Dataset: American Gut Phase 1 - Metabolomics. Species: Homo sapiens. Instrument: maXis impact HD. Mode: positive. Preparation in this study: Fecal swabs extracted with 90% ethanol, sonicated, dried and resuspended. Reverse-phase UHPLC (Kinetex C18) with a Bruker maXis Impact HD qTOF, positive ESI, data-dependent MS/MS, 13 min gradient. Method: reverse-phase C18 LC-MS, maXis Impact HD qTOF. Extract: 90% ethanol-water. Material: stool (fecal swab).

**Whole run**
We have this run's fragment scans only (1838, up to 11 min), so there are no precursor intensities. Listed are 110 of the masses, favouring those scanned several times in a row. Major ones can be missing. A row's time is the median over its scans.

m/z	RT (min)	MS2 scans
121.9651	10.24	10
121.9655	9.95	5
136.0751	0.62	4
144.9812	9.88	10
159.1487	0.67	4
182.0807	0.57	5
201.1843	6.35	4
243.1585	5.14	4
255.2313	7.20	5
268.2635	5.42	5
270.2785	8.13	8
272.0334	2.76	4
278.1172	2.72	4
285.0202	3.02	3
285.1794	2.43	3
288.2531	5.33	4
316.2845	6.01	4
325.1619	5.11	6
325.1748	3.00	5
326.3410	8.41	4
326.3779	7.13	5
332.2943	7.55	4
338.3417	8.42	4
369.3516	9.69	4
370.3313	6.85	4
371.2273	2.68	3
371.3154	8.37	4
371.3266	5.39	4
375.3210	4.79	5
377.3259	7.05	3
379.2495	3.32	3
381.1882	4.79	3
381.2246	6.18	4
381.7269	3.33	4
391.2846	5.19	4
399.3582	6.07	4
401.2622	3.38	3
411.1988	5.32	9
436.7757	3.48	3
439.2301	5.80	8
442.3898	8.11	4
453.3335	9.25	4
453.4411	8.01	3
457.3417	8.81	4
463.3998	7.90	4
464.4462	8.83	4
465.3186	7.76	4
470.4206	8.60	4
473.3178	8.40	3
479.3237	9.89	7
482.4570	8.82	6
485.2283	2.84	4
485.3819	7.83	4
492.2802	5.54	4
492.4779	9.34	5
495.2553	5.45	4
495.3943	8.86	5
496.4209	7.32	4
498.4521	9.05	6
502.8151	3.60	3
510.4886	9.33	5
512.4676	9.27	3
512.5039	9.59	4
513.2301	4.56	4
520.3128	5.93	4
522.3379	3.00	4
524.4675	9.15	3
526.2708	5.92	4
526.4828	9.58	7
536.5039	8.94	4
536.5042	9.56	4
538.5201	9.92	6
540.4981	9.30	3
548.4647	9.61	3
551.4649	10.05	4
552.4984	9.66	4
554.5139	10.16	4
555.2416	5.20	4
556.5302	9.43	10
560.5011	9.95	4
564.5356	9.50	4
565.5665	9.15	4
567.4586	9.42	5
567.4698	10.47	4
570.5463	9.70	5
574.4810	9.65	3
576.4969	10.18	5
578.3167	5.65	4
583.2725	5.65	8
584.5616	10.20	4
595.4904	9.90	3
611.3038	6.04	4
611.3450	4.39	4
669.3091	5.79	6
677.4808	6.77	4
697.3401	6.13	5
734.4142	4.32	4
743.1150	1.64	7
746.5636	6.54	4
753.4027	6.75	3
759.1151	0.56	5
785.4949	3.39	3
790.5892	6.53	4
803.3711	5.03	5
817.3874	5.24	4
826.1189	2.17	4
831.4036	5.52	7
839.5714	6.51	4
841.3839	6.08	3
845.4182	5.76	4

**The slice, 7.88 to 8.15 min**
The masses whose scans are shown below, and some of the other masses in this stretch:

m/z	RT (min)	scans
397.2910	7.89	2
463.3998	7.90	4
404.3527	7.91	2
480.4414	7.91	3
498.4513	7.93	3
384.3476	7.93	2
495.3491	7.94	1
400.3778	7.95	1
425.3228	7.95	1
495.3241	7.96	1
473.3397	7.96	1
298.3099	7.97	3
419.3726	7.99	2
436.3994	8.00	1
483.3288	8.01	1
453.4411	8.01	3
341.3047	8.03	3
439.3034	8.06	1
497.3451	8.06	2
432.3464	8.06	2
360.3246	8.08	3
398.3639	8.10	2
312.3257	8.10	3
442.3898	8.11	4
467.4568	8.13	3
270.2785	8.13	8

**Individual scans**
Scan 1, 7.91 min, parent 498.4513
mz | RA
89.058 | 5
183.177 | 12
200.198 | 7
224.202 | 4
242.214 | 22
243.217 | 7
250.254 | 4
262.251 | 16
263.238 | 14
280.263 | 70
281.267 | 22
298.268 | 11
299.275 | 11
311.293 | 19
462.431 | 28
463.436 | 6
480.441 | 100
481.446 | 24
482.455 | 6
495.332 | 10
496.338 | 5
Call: Composition C30H60NO4+; not identified further. Class: Sphingolipids.
Assigned peaks: m/z 200.198 C12H26NO+; m/z 262.251 C18H32N+; m/z 280.263 C18H34NO+; m/z 311.293 C20H39O2+; m/z 480.441 C30H58NO3+ loss of H2O

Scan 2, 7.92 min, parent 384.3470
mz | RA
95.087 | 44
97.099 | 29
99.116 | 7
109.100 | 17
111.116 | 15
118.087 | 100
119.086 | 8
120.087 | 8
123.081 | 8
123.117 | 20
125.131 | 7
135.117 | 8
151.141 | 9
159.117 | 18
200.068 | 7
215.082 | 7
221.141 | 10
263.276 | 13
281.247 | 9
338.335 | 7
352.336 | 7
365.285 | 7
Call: Composition C23H46NO3+; not identified further.

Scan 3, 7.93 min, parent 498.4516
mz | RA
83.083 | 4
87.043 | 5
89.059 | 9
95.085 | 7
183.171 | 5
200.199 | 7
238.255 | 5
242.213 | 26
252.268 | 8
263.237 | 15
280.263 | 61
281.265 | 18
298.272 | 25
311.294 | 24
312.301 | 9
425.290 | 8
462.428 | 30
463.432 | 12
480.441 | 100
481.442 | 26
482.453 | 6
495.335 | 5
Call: Composition C30H60NO4+; not identified further.
Assigned peaks: m/z 87.043 C4H7O2+; m/z 95.085 C7H11+; m/z 200.199 C12H26NO+; m/z 252.268 C17H34N+; m/z 263.237 C18H31O+; m/z 280.263 C18H34NO+; m/z 298.272 C18H36NO2+; m/z 311.294 C20H39O2+; m/z 462.428 C30H56NO2+ loss of 2 H2O; m/z 480.441 C30H58NO3+ loss of H2O

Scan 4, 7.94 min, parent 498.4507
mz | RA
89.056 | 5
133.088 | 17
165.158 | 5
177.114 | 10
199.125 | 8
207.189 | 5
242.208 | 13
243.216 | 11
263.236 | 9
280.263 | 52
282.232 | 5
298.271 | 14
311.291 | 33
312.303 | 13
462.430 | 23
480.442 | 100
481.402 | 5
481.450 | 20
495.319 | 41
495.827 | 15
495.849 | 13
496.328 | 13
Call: Composition C30H60NO4+; not identified further.

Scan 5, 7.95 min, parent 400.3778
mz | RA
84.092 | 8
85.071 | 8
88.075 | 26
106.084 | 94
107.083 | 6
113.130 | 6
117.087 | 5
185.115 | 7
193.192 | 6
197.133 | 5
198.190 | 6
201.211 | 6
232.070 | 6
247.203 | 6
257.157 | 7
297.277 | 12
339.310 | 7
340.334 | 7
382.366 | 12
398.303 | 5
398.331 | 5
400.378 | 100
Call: Ion C24H50NO3+, likely [M+H]+ of C24H49NO3; structure open.

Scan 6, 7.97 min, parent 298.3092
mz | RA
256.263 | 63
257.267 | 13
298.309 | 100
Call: Ion C19H40NO+, likely [M+H]+ of C19H39NO; structure open. This scan alone may not settle the call.
Chance of each structure for C19H39NO [M+H]+: 26% Hexadecanoic acid propylamide, CCCCCCCCCCCCCCCC(=O)NCCC; 6% Palmitoylisopropylamide, CCCCCCCCCCCCCCCC(=O)NC(C)C; 68% something else
Assigned peaks: m/z 256.263 C16H34NO+ loss of C3H6; m/z 298.309 precursor

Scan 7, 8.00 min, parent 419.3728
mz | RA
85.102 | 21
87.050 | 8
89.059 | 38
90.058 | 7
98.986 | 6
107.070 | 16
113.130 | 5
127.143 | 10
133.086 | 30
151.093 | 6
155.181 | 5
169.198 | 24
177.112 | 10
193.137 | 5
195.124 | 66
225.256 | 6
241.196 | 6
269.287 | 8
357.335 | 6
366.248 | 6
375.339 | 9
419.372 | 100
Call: Ion C24H51O5+, likely [M+H]+ of C24H50O5; structure open.

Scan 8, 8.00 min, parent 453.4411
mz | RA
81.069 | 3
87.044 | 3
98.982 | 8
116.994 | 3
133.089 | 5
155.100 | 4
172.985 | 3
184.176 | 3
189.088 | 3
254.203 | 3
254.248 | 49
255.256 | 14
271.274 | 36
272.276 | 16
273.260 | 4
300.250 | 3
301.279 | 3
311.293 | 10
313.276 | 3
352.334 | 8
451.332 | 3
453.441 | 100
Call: Ion C28H57N2O2+, likely [M+H]+ of C28H56N2O2; structure open.
Chance of each structure for C28H56N2O2 [M+H]+: 31% N-[4-(dodecanoylamino)butyl]dodecanamide, CCCCCCCCCCCC(=O)NCCCCNC(=O)CCCCCCCCCCC; 15% 16-(dodecanoylamino)hexadecanamide, CCCCCCCCCCCC(=O)NCCCCCCCCCCCCCCCC(N)=O; 54% something else
Assigned peaks: m/z 81.069 C6H9+; m/z 87.044 C4H7O2+; m/z 254.248 C16H32NO+; m/z 271.274 C16H35N2O+; m/z 311.293 C20H39O2+; m/z 453.441 precursor

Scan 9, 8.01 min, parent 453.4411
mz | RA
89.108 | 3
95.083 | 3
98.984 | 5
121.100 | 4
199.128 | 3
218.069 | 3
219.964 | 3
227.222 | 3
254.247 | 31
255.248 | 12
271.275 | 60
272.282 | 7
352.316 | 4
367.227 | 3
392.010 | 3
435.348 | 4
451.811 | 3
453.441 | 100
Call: Best ion formula, uncertain: C28H57N2O2+. This scan alone may not settle the call.

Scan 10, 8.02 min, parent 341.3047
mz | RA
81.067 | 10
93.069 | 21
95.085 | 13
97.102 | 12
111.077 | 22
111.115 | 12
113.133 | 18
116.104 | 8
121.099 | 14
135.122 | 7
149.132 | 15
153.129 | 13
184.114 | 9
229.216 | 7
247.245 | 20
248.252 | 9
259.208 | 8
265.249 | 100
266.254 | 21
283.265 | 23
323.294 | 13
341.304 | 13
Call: Composition C21H41O3+; not identified further.

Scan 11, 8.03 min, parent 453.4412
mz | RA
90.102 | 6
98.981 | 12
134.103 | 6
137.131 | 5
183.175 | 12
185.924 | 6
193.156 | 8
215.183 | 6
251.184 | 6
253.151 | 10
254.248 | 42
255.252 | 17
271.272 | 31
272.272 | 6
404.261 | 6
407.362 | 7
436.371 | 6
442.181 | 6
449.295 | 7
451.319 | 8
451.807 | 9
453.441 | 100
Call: Best ion formula, uncertain: C28H57N2O2+.

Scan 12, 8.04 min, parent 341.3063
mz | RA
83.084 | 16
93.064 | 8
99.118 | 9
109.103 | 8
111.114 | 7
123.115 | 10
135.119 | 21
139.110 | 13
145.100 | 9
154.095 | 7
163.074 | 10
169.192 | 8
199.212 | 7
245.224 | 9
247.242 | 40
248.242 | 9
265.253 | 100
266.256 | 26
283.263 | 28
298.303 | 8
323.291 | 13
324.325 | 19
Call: Composition C21H41O3+; not identified further. This scan alone may not settle the call.

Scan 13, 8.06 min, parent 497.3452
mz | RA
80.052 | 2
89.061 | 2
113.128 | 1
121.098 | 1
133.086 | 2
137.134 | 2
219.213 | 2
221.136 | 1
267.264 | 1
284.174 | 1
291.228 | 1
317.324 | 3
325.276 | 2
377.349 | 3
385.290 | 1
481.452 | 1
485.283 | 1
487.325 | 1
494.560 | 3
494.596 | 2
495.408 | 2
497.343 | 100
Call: Best ion formula, uncertain: C28H49O7+. This scan alone may not settle the call.

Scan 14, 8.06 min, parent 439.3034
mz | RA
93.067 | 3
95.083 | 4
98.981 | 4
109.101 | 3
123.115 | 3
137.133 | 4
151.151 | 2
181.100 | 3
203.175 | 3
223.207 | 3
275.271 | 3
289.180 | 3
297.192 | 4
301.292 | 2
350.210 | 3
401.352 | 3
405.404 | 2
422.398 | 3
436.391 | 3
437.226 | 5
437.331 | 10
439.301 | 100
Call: Fragments with one fitting formula: 123.115 C9H15+, 109.101 C8H13+.

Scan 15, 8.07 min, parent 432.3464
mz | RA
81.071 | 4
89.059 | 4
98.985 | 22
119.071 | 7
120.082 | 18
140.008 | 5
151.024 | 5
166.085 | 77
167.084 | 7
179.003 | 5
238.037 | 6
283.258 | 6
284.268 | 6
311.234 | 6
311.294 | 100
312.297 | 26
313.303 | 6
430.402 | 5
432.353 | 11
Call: Ion C27H46NO3+, likely [M+H]+ of C27H45NO3; structure open. This scan alone may not settle the call.
Chance of each structure for C27H45NO3 [M+H]+: 9% Cc1cc(O)c(N=O)c2c1OC(C)(CCCC(C)CCCC(C)CCCC(C)C)CC2; 3% N-Stearoyl phenylalanine, CCCCCCCCCCCCCCCCCC(=O)NC(Cc1ccccc1)C(=O)O; 88% something else
Assigned peaks: m/z 119.071 C5H11O3+; m/z 166.085 C9H12NO2+; m/z 167.084 C13H11+; m/z 311.294 C20H39O2+

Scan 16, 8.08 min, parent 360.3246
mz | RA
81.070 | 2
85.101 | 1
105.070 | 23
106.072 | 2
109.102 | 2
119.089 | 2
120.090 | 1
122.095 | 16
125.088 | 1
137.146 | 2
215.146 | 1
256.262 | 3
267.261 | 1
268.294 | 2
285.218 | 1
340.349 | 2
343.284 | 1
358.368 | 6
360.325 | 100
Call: Ion C24H42NO+, likely [M+H]+ of C24H41NO; structure open. This scan alone may not settle the call.
Assigned peaks: m/z 81.070 C6H9+; m/z 85.101 C6H13+; m/z 105.070 C8H9+; m/z 122.095 C8H12N+; m/z 256.262 C16H34NO+; m/z 360.325 precursor

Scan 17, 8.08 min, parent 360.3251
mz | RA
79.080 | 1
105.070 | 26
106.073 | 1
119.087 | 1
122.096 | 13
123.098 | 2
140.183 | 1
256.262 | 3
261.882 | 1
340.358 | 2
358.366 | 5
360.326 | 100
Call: Ion C24H42NO+, likely [M+H]+ of C24H41NO; structure open. This scan alone may not settle the call.
Assigned peaks: m/z 105.070 C8H9+; m/z 122.096 C8H12N+; m/z 256.262 C16H34NO+; m/z 360.326 precursor

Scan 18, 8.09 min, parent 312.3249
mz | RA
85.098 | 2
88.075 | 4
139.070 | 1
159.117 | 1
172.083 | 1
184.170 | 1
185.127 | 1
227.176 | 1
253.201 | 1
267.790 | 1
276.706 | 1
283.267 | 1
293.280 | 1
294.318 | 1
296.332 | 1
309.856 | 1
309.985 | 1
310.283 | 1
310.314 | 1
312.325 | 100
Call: Best ion formula, uncertain: C20H42NO+.

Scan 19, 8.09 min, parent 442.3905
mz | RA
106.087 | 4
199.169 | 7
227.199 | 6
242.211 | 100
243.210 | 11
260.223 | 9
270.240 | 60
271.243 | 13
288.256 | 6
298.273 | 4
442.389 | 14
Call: Ion C26H52NO4+, likely [M+H]+ of C26H51NO4; structure open.
Assigned peaks: m/z 199.169 C12H23O2+; m/z 227.199 C14H27O2+; m/z 242.211 C14H28NO2+; m/z 243.210 C18H27+; m/z 270.240 C16H32NO2+; m/z 298.273 C18H36NO2+; m/z 442.389 precursor

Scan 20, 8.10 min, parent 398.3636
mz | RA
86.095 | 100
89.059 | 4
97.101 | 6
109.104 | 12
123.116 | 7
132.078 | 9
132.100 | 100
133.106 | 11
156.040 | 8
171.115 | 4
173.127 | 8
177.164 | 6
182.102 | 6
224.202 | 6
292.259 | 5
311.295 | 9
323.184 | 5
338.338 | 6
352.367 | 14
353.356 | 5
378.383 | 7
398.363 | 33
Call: Ion C24H48NO3+, likely [M+H]+ of C24H47NO3; structure open.
Assigned peaks: m/z 86.095 C5H12N+; m/z 97.101 C7H13+; m/z 123.116 C9H15+; m/z 132.100 C6H14NO2+; m/z 171.115 C13H15+; m/z 338.338 C22H44NO+ loss of C2H4O2; m/z 398.363 precursor

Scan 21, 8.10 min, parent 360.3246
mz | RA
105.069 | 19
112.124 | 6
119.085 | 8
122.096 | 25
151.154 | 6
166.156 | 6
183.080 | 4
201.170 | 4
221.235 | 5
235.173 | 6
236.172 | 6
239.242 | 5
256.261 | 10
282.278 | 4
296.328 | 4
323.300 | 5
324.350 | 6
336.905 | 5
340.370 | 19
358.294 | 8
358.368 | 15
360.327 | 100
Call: Mass differences fit C6H6 to 282.278. Fragments with one fitting formula: 122.096 C8H12N+, 119.085 C9H11+, 105.069 C8H9+.

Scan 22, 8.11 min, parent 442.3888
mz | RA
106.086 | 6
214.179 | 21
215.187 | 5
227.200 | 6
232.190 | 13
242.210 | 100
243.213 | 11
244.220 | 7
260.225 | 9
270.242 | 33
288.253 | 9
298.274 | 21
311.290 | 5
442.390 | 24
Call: Ion C26H52NO4+, likely [M+H]+ of C26H51NO4; structure open.
Assigned peaks: m/z 106.086 C4H12NO2+; m/z 214.179 C12H24NO2+; m/z 227.200 C14H27O2+; m/z 232.190 C12H26NO3+; m/z 242.210 C14H28NO2+; m/z 270.242 C16H32NO2+; m/z 288.253 C16H34NO3+; m/z 298.274 C18H36NO2+; m/z 442.390 precursor

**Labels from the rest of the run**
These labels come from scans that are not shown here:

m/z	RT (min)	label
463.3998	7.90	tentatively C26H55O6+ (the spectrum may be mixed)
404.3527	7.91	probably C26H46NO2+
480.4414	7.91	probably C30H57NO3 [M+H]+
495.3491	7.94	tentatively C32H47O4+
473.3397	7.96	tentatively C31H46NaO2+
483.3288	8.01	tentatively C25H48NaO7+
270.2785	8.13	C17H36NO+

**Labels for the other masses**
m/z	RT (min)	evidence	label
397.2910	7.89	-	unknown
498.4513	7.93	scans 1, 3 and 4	C30H60NO4+
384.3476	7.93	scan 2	probably C23H46NO3+
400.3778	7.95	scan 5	probably C24H49NO3 [M+H]+
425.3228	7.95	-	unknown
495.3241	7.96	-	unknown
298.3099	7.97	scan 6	probably C19H39NO [M+H]+
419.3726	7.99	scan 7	probably C24H50O5 [M+H]+
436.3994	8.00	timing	probably [M+NH4]+ of the molecule that gives 419.3726 (C24H50O5)
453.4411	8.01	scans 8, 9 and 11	probably C28H56N2O2 [M+H]+
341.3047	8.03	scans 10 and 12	probably C21H41O3+
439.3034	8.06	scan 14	unknown
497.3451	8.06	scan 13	tentatively C28H49O7+
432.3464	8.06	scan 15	probably C27H45NO3 [M+H]+
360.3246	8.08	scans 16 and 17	probably C24H41NO [M+H]+
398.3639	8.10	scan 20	probably C24H47NO3 [M+H]+
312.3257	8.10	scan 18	tentatively C20H42NO+
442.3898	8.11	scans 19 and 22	probably C26H51NO4 [M+H]+
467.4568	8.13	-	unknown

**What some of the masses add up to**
- At 7.99 min, 2 masses probably come from one molecule, C24H50O5: 419.3726 [M+H]+ and 436.3994 [M+NH4]+.